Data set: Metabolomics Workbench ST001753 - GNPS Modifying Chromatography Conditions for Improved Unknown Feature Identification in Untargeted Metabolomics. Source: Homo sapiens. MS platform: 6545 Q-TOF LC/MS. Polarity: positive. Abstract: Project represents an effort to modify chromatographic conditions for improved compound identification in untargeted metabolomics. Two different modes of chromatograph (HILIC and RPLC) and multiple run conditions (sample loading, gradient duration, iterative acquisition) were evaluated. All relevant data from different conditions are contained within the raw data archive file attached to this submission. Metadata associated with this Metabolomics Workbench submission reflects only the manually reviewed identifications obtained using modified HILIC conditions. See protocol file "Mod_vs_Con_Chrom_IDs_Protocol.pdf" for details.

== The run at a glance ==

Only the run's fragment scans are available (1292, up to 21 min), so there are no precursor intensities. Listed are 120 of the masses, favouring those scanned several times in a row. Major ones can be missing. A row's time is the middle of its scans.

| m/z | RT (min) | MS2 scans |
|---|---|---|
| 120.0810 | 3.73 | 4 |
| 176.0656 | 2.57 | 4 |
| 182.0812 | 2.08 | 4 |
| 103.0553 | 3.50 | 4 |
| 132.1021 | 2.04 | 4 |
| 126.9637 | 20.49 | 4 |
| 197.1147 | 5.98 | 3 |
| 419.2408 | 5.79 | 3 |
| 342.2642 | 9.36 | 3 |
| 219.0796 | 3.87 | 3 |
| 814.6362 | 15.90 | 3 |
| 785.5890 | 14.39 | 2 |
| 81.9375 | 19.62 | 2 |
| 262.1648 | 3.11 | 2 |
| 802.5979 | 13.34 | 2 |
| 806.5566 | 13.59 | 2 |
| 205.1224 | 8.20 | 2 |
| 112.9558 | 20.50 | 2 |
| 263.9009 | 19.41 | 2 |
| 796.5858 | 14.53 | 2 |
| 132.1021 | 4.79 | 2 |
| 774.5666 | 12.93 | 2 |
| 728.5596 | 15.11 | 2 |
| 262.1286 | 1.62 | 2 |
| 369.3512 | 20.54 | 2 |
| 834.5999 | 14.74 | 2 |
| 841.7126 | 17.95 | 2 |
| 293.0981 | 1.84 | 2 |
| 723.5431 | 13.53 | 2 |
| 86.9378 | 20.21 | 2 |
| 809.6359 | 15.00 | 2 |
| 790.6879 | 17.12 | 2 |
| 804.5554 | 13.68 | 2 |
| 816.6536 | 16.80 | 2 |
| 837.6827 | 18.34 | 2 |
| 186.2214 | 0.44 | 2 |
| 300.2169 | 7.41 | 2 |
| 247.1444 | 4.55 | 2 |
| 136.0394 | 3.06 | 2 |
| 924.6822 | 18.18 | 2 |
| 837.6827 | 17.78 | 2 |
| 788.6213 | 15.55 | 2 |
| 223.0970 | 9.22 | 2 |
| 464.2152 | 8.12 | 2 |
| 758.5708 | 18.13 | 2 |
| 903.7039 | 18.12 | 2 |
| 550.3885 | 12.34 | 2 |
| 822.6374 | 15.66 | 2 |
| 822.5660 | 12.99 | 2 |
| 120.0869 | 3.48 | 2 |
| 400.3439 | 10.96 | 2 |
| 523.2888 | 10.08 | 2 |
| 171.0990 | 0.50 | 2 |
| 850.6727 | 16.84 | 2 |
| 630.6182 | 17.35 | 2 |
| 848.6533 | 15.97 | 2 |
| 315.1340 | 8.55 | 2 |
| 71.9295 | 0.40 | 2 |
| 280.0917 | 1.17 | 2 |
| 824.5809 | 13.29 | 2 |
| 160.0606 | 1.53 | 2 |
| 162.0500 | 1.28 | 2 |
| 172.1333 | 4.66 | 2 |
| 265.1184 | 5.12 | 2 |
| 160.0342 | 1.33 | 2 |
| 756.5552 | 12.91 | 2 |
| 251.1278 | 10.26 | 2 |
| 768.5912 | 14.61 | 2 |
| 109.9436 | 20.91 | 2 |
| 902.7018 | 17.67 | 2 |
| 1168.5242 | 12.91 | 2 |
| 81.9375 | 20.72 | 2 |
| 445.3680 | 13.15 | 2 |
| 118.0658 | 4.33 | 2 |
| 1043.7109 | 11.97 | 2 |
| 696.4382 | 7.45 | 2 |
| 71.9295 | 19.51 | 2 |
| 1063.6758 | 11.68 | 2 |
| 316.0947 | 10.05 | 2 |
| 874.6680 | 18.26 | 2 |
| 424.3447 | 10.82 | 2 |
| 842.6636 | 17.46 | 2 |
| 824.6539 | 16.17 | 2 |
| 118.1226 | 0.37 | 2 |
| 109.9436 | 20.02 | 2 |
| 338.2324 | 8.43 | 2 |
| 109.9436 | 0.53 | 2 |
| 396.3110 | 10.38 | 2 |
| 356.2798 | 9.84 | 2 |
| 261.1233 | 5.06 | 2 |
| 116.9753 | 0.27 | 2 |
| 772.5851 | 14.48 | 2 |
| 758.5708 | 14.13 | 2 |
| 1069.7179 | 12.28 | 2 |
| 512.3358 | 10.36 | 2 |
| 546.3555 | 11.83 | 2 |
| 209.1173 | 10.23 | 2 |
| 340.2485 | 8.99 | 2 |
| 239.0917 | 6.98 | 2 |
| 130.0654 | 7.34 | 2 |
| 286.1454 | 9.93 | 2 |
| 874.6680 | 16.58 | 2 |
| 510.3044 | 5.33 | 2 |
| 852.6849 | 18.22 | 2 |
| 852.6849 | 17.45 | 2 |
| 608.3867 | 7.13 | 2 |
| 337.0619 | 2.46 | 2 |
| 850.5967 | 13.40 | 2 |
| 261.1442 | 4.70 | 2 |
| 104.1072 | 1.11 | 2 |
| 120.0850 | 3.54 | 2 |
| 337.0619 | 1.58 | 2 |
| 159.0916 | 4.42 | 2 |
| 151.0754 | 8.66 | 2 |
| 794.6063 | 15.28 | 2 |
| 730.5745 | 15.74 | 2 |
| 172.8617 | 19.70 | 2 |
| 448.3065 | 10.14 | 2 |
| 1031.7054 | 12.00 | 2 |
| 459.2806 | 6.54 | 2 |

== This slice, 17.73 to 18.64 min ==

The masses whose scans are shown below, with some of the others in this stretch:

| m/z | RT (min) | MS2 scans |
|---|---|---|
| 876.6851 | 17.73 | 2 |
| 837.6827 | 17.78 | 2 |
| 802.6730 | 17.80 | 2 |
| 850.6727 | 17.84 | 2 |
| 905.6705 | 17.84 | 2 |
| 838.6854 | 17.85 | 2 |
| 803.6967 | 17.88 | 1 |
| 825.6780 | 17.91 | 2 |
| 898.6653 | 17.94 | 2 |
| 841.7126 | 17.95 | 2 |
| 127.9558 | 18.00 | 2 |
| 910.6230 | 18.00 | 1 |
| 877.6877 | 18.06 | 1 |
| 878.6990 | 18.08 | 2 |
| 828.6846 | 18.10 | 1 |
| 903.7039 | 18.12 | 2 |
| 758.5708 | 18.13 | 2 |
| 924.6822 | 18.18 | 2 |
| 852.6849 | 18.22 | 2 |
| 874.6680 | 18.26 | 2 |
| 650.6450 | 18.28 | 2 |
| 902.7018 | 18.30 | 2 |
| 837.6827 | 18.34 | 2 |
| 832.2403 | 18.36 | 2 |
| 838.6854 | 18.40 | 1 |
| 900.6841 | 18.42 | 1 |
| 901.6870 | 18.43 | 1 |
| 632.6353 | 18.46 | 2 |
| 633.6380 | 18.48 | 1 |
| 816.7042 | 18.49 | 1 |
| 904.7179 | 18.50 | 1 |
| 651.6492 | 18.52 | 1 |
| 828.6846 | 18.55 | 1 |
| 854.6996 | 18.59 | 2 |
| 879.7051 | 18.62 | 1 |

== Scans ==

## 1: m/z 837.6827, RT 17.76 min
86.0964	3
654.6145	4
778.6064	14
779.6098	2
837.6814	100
C47H95N2NaO6P+; most likely C47H95N2O6P as [M+Na]+. No structure assigned. (p = 0.92). Class: Sphingolipids.
Assigned peaks:
- m/z 837.6814 C47H95N2NaO6P+ precursor
- m/z 778.6064 C44H86NNaO6P+ (loss of C3H9N)
- m/z 86.0964 C5H12N+

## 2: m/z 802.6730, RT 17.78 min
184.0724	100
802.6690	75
C46H93NO7P+; most likely C46H92NO7P as [M+H]+. No structure assigned. (p = 0.89). Class: Glycerophospholipids. A better scan would help confirm this.
Assigned peaks:
- m/z 802.6690 C46H93NO7P+ precursor
- m/z 184.0724 C5H15NO4P+

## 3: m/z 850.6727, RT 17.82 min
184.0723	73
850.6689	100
[M+H]+ of PC O-42:5, C50H92NO7P (rule-based lipid annotation).
Assigned peaks:
- m/z 850.6689 C50H93NO7P+ precursor
- m/z 184.0723 C5H15NO4P+

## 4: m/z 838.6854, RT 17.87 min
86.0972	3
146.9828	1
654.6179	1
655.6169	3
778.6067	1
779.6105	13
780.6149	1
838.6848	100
Mass differences fit C3H9N to 779.6105. Fragments with one fitting formula: 86.0972 C5H12N+. Often a marker: 86.0972 (leucine or isoleucine immonium); isomers are possible.

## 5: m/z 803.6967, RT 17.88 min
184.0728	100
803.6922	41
C46H96N2O6P+; most likely C46H95N2O6P as [M+H]+. No structure assigned. (p = 0.98). Class: Sphingolipids.
Assigned peaks:
- m/z 803.6922 C46H96N2O6P+ precursor
- m/z 184.0728 C5H15NO4P+

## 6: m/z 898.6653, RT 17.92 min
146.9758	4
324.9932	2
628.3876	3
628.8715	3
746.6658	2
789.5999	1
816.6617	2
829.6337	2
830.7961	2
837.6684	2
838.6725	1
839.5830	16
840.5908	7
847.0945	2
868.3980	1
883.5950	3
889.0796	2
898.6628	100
Ion formula probably C52H94NNaO7P+.

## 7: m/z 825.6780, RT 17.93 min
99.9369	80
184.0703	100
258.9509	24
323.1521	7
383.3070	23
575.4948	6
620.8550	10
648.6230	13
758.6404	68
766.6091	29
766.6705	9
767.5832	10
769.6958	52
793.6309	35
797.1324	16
Appears at about the same time as scan 5, and the two masses fit one molecule, C46H95N2O6P, as [M+H]+ there and [M+Na]+ here. The ion is then C46H95N2NaO6P+.

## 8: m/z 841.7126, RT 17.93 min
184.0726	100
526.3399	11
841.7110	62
Lipid: SM 44:2;O2 (C49H97N2O6P, [M+H]+).
Assigned peaks:
- m/z 841.7110 C49H98N2O6P+ precursor
- m/z 184.0726 C5H15NO4P+

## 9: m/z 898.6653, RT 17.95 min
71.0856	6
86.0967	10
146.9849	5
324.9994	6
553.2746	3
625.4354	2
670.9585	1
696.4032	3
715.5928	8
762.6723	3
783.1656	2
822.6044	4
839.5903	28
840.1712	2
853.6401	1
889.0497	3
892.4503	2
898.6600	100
C52H94NNaO7P+; most likely C52H94NO7P as [M+Na]+. No structure assigned. (p = 0.76). Class: Glycerophospholipids.
Assigned peaks:
- m/z 898.6600 C52H94NNaO7P+ precursor
- m/z 853.6401 C51H91NaO6P+ (loss of CH3NO)
- m/z 839.5903 C49H85NaO7P+ (loss of C3H9N)
- m/z 625.4354 C37H63NaO4P+
- m/z 146.9849 C4H4O4P+
- m/z 86.0967 C5H12N+
- m/z 71.0856 C5H11+

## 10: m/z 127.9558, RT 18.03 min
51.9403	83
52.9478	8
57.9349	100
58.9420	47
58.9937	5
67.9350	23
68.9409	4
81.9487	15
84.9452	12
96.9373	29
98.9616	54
Reads as inorganic or metal-containing ion. (p = 0.80)

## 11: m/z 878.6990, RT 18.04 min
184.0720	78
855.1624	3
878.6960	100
C52H97NO7P+; most likely C52H96NO7P as [M+H]+. No structure assigned. (p = 0.85). Class: Glycerophospholipids.
Assigned peaks:
- m/z 878.6960 C52H97NO7P+ precursor
- m/z 184.0720 C5H15NO4P+

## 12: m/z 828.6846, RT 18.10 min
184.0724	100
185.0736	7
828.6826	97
ether phosphatidylcholine; PC O-40:2; C48H94NO7P; [M+H]+.
Assigned peaks:
- m/z 828.6826 C48H95NO7P+ precursor
- m/z 184.0724 C5H15NO4P+

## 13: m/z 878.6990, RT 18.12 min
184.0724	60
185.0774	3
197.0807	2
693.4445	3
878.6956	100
Probably PC O-44:5, C52H96NO7P, as [M+H]+. (p = 0.76).
Assigned peaks:
- m/z 878.6956 C52H97NO7P+ precursor
- m/z 197.0807 C10H13O4+
- m/z 184.0724 C5H15NO4P+

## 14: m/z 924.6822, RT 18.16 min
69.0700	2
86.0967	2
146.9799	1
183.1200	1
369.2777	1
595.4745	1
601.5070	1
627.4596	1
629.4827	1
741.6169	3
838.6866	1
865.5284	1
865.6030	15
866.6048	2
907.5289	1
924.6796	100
C54H96NNaO7P+; most likely C54H96NO7P as [M+Na]+. No structure assigned. (p = 0.92). Class: Glycerophospholipids.
Assigned peaks:
- m/z 924.6796 C54H96NNaO7P+ precursor
- m/z 865.6030 C51H87NaO7P+ (loss of C3H9N)
- m/z 595.4745 C39H63O4+
- m/z 86.0967 C5H12N+
- m/z 69.0700 C5H9+

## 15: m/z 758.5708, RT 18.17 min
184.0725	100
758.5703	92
Level 3: PC 34:2 | C42H80NO8P | [M+H]+.
Assigned peaks:
- m/z 758.5703 C42H81NO8P+ precursor
- m/z 184.0725 C5H15NO4P+

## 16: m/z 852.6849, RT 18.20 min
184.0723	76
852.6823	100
C50H95NO7P+; most likely C50H94NO7P as [M+H]+. No structure assigned. (p = 0.82).
Assigned peaks:
- m/z 852.6823 C50H95NO7P+ precursor
- m/z 184.0723 C5H15NO4P+

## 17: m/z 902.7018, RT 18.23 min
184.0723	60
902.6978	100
A weak lead: PC O-46:7, C54H96NO7P, [M+H]+. A better scan would help confirm this. (p = 0.63).
Assigned peaks:
- m/z 902.6978 C54H97NO7P+ precursor
- m/z 184.0723 C5H15NO4P+

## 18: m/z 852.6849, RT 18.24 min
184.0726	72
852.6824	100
C50H95NO7P+; most likely C50H94NO7P as [M+H]+. No structure assigned. (p = 0.82).
Assigned peaks:
- m/z 852.6824 C50H95NO7P+ precursor
- m/z 184.0726 C5H15NO4P+

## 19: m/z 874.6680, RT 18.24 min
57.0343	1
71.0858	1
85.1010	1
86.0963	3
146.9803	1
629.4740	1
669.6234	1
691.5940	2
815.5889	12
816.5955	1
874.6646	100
Appears at about the same time as scan 16, and together they fit one molecule, C50H94NO7P, as [M+H]+ there and [M+Na]+ here. Probably PC O-42:4, C50H94NO7P, as [M+Na]+. Another ion of the same compound would help confirm this. (p = 0.76).
Assigned peaks:
- m/z 874.6646 C50H94NNaO7P+ precursor
- m/z 815.5889 C47H85NaO7P+ (loss of C3H9N)
- m/z 86.0963 C5H12N+
- m/z 85.1010 C6H13+
- m/z 71.0858 C5H11+
- m/z 57.0343 C3H5O+

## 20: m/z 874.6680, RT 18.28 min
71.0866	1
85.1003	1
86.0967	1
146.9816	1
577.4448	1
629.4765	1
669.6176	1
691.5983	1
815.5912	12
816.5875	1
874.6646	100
Elutes with scan 16, and together they fit one molecule, C50H94NO7P, as [M+H]+ there and [M+Na]+ here. Probably PC O-42:4, C50H94NO7P, as [M+Na]+. Another ion of the same compound would help confirm this. (p = 0.73).
Assigned peaks:
- m/z 874.6646 C50H94NNaO7P+ precursor
- m/z 816.5875 C46H84NNaO7P+ (loss of C4H10)
- m/z 815.5912 C47H85NaO7P+ (loss of C3H9N)
- m/z 146.9816 C2H5NaO4P+
- m/z 86.0967 C5H12N+
- m/z 85.1003 C6H13+

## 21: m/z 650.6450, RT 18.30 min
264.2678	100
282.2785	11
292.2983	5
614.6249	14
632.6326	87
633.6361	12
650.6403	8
Level 3: Cer 18:1;O2/24:0 | C42H83NO3 | [M+H]+.
Assigned peaks:
- m/z 650.6403 C42H84NO3+ precursor
- m/z 632.6326 C42H82NO2+ (loss of H2O)
- m/z 614.6249 C42H80NO+ (loss of 2 H2O)
- m/z 292.2983 C20H38N+
- m/z 282.2785 C18H36NO+
- m/z 264.2678 C18H34N+

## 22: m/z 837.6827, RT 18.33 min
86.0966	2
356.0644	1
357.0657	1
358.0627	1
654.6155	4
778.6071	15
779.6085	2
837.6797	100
C47H95N2NaO6P+; most likely C47H95N2O6P as [M+Na]+. No structure assigned. (p = 0.90). Class: Sphingolipids.
Assigned peaks:
- m/z 837.6797 C47H95N2NaO6P+ precursor
- m/z 778.6071 C44H86NNaO6P+ (loss of C3H9N)
- m/z 86.0966 C5H12N+

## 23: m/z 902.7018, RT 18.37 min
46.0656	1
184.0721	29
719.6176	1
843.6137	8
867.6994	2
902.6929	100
A weak lead: PC O-46:7, C54H96NO7P, [M+H]+. (p = 0.65).
Assigned peaks:
- m/z 902.6929 C54H97NO7P+ precursor
- m/z 184.0721 C5H15NO4P+
- m/z 46.0656 C2H8N+

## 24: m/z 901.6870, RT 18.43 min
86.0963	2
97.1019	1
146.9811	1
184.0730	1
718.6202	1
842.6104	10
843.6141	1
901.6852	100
Mass differences fit C3H9N to 842.6104. Fragments with one fitting formula: 97.1019 C7H13+, 86.0963 C5H12N+.

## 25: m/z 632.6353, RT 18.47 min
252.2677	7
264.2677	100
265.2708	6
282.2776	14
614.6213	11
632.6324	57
Cer 18:1;O2/24:0, C42H83NO3, [M+H-H2O]+; ceramide by its class-specific fragments.
Assigned peaks:
- m/z 632.6324 C42H82NO2+ precursor
- m/z 614.6213 C42H80NO+ (loss of H2O)
- m/z 282.2776 C18H36NO+
- m/z 264.2677 C18H34N+
- m/z 252.2677 C17H34N+

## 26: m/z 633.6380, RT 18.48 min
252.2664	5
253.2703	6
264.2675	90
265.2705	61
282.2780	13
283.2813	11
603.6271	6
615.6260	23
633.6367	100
Probably Cer 42:1;O2, C42H83NO3, as [M+H-H2O]+. What was isolated is the M+1 isotope of that ion. (p = 0.72)

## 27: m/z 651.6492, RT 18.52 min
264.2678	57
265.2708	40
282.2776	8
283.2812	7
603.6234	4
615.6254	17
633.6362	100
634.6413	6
Mass differences fit H2O to 633.6362, 2 H2O to 615.6254.

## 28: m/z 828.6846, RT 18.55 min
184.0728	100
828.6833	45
C48H95NO7P+; most likely C48H94NO7P as [M+H]+. No structure assigned. (p = 0.85).
Assigned peaks:
- m/z 828.6833 C48H95NO7P+ precursor
- m/z 184.0728 C5H15NO4P+

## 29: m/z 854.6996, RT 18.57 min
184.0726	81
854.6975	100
C50H97NO7P+; most likely C50H96NO7P as [M+H]+. No structure assigned. (p = 0.84).
Assigned peaks:
- m/z 854.6975 C50H97NO7P+ precursor
- m/z 184.0726 C5H15NO4P+

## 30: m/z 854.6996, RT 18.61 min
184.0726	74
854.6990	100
C50H97NO7P+; most likely C50H96NO7P as [M+H]+. No structure assigned. (p = 0.84). Class: Glycerophospholipids.
Assigned peaks:
- m/z 854.6990 C50H97NO7P+ precursor
- m/z 184.0726 C5H15NO4P+

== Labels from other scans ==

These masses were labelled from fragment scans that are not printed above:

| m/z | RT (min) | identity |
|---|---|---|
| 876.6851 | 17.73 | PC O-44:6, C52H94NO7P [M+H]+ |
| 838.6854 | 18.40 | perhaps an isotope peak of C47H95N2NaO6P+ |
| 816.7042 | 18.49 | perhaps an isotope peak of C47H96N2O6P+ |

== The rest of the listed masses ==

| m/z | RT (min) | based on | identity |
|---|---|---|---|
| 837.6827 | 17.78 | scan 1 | probably C47H95N2O6P [M+Na]+ |
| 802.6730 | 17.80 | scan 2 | probably C46H92NO7P [M+H]+ |
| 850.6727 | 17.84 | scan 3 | PC O-42:5, C50H92NO7P [M+H]+ |
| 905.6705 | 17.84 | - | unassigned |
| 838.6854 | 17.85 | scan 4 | unassigned |
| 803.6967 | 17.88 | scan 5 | probably C46H95N2O6P [M+H]+ |
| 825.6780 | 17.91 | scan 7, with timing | probably [M+Na]+ of the molecule that gives 803.6967 (C46H95N2O6P) |
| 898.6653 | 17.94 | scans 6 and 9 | probably C52H94NO7P [M+Na]+ |
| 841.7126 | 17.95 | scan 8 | SM 44:2;O2, C49H97N2O6P [M+H]+ |
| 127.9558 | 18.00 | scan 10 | probably an inorganic or metal-containing ion |
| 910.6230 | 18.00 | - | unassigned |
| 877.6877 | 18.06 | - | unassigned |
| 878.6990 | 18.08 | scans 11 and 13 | likely PC O-44:5, C52H96NO7P [M+H]+ |
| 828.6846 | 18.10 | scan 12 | PC O-40:2, C48H94NO7P [M+H]+ |
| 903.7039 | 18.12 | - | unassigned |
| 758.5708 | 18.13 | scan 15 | PC 34:2, C42H80NO8P [M+H]+ |
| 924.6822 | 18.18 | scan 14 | probably C54H96NO7P [M+Na]+ |
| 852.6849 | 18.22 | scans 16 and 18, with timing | probably [M+H]+ of the molecule that gives 874.6680 (likely PC O-42:4) |
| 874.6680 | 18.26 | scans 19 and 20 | likely PC O-42:4, C50H94NO7P [M+Na]+ |
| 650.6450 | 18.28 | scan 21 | Cer 18:1;O2/24:0, C42H83NO3 [M+H]+ |
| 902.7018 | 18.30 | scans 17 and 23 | tentatively PC O-46:7, C54H96NO7P [M+H]+ |
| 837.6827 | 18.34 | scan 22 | probably C47H95N2O6P [M+Na]+ |
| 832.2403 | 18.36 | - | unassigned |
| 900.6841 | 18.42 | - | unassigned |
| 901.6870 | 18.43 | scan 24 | unassigned |
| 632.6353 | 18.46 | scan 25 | Cer 18:1;O2/24:0, C42H83NO3 [M+H-H2O]+ |
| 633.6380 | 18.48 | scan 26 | perhaps an isotope peak of C42H82NO2+ |
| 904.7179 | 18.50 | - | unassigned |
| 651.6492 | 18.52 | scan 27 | unassigned |
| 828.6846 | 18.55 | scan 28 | probably C48H94NO7P [M+H]+ |
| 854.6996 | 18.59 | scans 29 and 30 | probably C50H96NO7P [M+H]+ |
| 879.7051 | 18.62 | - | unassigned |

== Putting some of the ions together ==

- At 17.88 min, 2 masses probably come from one molecule, C46H95N2O6P: 803.6967 [M+H]+ and 825.6780 [M+Na]+.
- At 18.26 min, 2 masses probably come from one molecule, likely PC O-42:4 (C50H94NO7P): 874.6680 [M+Na]+ and 852.6849 [M+H]+.